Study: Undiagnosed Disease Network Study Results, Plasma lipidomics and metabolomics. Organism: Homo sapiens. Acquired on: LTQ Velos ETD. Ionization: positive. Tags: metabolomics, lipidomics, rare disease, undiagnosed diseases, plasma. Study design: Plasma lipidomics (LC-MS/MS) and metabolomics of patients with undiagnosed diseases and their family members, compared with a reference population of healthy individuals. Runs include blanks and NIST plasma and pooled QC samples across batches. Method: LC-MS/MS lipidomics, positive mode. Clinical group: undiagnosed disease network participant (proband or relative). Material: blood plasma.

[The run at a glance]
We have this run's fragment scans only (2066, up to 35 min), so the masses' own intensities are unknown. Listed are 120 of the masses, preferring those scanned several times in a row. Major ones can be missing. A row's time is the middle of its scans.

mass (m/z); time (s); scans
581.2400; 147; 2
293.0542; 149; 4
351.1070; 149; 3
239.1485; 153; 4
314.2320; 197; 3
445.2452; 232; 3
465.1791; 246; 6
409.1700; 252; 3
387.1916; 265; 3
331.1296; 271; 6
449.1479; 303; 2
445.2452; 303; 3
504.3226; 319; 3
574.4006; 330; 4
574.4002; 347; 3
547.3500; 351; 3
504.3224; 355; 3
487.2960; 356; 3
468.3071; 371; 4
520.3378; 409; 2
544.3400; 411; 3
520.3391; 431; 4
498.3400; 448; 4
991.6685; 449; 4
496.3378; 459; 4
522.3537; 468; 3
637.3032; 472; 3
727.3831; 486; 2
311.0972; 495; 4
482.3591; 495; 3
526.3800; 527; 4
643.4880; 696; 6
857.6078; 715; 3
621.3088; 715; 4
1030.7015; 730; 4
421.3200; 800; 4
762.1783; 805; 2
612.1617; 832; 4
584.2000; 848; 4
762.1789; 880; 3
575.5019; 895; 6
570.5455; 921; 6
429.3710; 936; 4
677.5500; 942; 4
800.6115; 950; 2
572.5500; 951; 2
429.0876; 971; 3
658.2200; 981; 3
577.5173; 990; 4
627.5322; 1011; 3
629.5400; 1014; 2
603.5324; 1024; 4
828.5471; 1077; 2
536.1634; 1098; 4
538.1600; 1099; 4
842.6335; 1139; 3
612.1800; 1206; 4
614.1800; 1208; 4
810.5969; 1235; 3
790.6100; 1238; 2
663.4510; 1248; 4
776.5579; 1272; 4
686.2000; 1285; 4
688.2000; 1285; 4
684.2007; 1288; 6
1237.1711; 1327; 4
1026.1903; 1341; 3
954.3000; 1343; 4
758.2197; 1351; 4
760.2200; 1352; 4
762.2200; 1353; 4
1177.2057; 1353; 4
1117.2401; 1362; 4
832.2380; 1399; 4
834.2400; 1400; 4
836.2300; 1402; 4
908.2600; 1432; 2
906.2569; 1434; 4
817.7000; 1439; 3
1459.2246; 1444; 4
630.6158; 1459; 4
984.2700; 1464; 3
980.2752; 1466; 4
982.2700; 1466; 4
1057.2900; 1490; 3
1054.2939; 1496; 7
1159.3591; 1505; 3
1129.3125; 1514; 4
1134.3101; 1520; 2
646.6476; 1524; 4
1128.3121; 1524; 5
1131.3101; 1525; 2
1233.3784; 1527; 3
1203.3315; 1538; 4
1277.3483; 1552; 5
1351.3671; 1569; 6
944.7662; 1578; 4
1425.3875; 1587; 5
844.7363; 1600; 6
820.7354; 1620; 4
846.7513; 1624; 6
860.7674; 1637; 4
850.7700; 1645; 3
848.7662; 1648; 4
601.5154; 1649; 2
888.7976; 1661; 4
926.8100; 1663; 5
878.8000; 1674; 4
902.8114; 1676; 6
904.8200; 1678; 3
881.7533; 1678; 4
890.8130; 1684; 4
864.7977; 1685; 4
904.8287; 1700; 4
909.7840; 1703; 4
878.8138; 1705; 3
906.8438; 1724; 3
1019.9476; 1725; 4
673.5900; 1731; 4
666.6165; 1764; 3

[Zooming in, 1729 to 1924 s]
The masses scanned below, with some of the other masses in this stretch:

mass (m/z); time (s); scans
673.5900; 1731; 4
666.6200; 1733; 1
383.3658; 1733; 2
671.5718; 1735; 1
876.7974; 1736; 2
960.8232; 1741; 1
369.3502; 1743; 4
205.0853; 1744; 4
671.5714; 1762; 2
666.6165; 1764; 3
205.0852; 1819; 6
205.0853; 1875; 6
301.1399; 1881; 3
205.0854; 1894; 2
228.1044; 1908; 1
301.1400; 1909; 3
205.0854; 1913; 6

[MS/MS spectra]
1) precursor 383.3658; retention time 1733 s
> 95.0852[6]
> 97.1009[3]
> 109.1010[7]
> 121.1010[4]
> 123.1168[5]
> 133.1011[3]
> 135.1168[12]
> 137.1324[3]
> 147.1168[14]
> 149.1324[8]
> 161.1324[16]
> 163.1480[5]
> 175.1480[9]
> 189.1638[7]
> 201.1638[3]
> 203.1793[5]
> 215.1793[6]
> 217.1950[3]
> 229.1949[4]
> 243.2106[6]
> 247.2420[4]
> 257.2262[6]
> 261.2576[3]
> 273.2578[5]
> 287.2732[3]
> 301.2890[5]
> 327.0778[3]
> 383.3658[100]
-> Composition C28H47+; not identified further. Estimated probability 1.00.
Assigned peaks: m/z 95.0852 C7H11+; m/z 97.1009 C7H13+; m/z 109.1010 C8H13+; m/z 121.1010 C9H13+; m/z 123.1168 C9H15+; m/z 133.1011 C10H13+; m/z 135.1168 C10H15+; m/z 137.1324 C10H17+; m/z 147.1168 C11H15+; m/z 149.1324 C11H17+; m/z 161.1324 C12H17+; m/z 163.1480 C12H19+; m/z 175.1480 C13H19+; m/z 189.1638 C14H21+; m/z 201.1638 C15H21+; m/z 203.1793 C15H23+; m/z 215.1793 C16H23+; m/z 217.1950 C16H25+; m/z 229.1949 C17H25+; m/z 243.2106 C18H27+; m/z 247.2420 C18H31+; m/z 257.2262 C19H29+; m/z 261.2576 C19H33+; m/z 273.2578 C20H33+; m/z 287.2732 C21H35+ loss of C7H12; m/z 301.2890 C22H37+ loss of C6H10; m/z 383.3658 C28H47+ precursor

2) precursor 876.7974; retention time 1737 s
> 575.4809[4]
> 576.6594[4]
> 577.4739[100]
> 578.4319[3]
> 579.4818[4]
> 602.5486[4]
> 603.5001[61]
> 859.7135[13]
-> Tentative composition C55H106NO6+. This scan alone may not settle the call.

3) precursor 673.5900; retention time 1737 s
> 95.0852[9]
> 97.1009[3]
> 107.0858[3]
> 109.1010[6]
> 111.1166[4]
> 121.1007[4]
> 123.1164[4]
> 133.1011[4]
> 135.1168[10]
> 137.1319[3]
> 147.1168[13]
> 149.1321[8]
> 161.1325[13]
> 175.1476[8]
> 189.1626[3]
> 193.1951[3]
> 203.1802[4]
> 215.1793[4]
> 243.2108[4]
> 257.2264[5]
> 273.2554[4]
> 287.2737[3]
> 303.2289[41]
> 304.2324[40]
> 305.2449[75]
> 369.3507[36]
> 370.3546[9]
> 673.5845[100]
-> A weak lead: CE 18:1, C45H78O2, [M+Na]+. Estimated probability 0.51.
Assigned peaks: m/z 95.0852 C7H11+; m/z 97.1009 C7H13+; m/z 109.1010 C8H13+; m/z 111.1166 C8H15+; m/z 121.1007 C9H13+; m/z 123.1164 C9H15+; m/z 133.1011 C10H13+; m/z 135.1168 C10H15+; m/z 147.1168 C11H15+; m/z 149.1321 C11H17+; m/z 161.1325 C12H17+; m/z 175.1476 C13H19+; m/z 215.1793 C16H23+; m/z 243.2108 C18H27+; m/z 257.2264 C19H29+; m/z 287.2737 C21H35+; m/z 303.2289 C18H32NaO2+; m/z 305.2449 C18H34NaO2+; m/z 369.3507 C27H45+; m/z 673.5845 C45H78NaO2+ precursor

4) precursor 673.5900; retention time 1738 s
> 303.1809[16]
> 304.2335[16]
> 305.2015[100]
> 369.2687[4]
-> Composition C45H78NaO2+; not identified further. This scan alone may not settle the call. Much of the strong signal is not assigned to this ion.

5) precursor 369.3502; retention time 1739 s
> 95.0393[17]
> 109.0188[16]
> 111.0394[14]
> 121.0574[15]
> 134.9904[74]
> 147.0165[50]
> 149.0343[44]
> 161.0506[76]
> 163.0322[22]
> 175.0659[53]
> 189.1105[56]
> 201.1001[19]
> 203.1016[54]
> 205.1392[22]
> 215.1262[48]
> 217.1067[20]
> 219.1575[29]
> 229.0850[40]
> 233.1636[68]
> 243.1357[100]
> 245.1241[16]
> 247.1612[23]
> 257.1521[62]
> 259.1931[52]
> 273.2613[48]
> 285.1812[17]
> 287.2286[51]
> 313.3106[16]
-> Composition C27H45+; not identified further. This scan alone may not settle the call. Much of the strong signal is not assigned to this ion.

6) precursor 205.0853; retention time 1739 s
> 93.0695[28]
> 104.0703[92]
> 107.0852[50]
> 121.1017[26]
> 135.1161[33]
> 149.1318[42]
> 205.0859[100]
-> Composition C12H13O3+; not identified further. This scan alone may not settle the call.

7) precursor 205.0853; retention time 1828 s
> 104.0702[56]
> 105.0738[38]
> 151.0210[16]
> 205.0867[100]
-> Tentative composition C12H13O3+. This scan alone may not settle the call.

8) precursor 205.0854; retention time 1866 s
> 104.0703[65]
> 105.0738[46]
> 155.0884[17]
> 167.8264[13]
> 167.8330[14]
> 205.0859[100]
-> Tentative composition C12H13O3+. This scan alone may not settle the call.

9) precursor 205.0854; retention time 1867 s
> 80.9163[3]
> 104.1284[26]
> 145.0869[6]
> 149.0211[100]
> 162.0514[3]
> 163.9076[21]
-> Tentative composition C12H13O3+. This scan alone may not settle the call. Much of the strong signal is not assigned to this ion.

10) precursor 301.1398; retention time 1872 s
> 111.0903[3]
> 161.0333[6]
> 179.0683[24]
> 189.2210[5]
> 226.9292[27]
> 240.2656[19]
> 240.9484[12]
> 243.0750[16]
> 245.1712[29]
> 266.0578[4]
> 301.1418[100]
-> Tentative composition C16H22NaO4+. This scan alone may not settle the call.

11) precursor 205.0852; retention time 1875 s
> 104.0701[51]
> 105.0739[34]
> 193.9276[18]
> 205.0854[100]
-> Tentative composition C12H13O3+. This scan alone may not settle the call.

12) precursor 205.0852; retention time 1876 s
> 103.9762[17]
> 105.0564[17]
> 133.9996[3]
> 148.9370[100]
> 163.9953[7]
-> Tentative composition C12H13O3+. This scan alone may not settle the call. Much of the strong signal is not assigned to this ion.

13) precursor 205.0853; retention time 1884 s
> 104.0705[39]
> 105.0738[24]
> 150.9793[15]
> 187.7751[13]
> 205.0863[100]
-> Tentative composition C12H13O3+. This scan alone may not settle the call.

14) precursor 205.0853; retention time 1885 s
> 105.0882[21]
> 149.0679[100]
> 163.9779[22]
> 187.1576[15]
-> Tentative composition C12H13O3+. This scan alone may not settle the call. Much of the strong signal is not assigned to this ion.

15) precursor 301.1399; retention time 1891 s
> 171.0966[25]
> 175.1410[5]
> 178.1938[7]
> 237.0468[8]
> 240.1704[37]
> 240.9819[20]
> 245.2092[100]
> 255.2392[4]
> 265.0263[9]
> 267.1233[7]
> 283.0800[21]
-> Tentative composition C16H22NaO4+. This scan alone may not settle the call.

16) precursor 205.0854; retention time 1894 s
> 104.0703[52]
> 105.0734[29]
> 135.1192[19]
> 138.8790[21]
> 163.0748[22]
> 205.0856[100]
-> Tentative composition C12H13O3+. This scan alone may not settle the call.

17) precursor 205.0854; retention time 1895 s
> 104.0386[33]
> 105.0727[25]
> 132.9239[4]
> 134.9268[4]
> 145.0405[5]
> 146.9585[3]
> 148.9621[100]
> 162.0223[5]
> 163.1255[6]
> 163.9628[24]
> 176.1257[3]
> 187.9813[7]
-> Tentative composition C12H13O3+. This scan alone may not settle the call. Much of the strong signal is not assigned to this ion.

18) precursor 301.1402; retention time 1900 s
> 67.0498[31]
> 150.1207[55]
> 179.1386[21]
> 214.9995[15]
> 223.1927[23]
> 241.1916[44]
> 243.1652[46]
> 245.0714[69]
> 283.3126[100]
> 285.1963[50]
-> Tentative composition C16H22NaO4+. This scan alone may not settle the call.

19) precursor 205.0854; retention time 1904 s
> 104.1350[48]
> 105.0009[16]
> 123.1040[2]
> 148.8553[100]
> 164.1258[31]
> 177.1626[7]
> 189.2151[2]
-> Tentative composition C12H13O3+. This scan alone may not settle the call. Much of the strong signal is not assigned to this ion.

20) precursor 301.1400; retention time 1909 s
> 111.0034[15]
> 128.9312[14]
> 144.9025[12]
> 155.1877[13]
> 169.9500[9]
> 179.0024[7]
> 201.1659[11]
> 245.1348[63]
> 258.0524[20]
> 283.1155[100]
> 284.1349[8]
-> Tentative composition C16H22NaO4+. This scan alone may not settle the call.

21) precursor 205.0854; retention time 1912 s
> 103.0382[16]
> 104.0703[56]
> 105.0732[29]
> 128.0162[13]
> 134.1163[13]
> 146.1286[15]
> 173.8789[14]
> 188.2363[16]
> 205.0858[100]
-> Tentative composition C12H13O3+. This scan alone may not settle the call.

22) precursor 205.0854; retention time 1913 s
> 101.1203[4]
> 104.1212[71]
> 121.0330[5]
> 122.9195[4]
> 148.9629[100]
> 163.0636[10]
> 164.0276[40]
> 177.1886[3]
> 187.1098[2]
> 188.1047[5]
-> Composition C12H13O3+; not identified further. This scan alone may not settle the call. Much of the strong signal is not assigned to this ion.

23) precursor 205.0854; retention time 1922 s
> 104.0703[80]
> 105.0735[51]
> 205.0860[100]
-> Tentative composition C12H13O3+. This scan alone may not settle the call.

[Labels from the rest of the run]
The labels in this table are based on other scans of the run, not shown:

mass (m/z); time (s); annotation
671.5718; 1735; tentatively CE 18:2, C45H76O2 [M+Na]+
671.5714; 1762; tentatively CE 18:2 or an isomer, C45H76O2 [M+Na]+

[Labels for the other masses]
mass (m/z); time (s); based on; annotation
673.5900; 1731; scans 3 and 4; tentatively CE 18:1, C45H78O2 [M+Na]+
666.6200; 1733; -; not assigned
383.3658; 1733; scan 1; C28H47+
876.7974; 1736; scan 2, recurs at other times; tentatively C55H106NO6+ (perhaps background, or a peak's tail)
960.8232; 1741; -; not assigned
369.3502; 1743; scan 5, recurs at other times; probably C27H45+ (the spectrum may be mixed) (perhaps background, or a peak's tail)
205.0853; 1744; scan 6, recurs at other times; probably C12H13O3+ (perhaps background, or a peak's tail)
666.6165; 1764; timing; probably [M+NH4]+ of the molecule that gives 671.5714 (tentatively CE 18:2 or an isomer)
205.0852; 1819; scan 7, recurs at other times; tentatively C12H13O3+ (perhaps background, or a peak's tail)
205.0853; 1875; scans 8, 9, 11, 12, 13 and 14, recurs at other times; tentatively C12H13O3+ (perhaps background, or a peak's tail)
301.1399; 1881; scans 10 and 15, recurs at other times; tentatively C16H22NaO4+ (perhaps background, or a peak's tail)
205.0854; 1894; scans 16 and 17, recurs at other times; tentatively C12H13O3+ (perhaps background, or a peak's tail)
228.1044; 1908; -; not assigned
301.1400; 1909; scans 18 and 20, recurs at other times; tentatively C16H22NaO4+ (perhaps background, or a peak's tail)
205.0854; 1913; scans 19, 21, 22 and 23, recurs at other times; tentatively C12H13O3+ (the spectrum may be mixed) (perhaps background, or a peak's tail)

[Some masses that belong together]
- At 1762 s, 2 masses probably come from one molecule, tentatively CE 18:2 or an isomer (C45H76O2): 671.5714 [M+Na]+ and 666.6165 [M+NH4]+.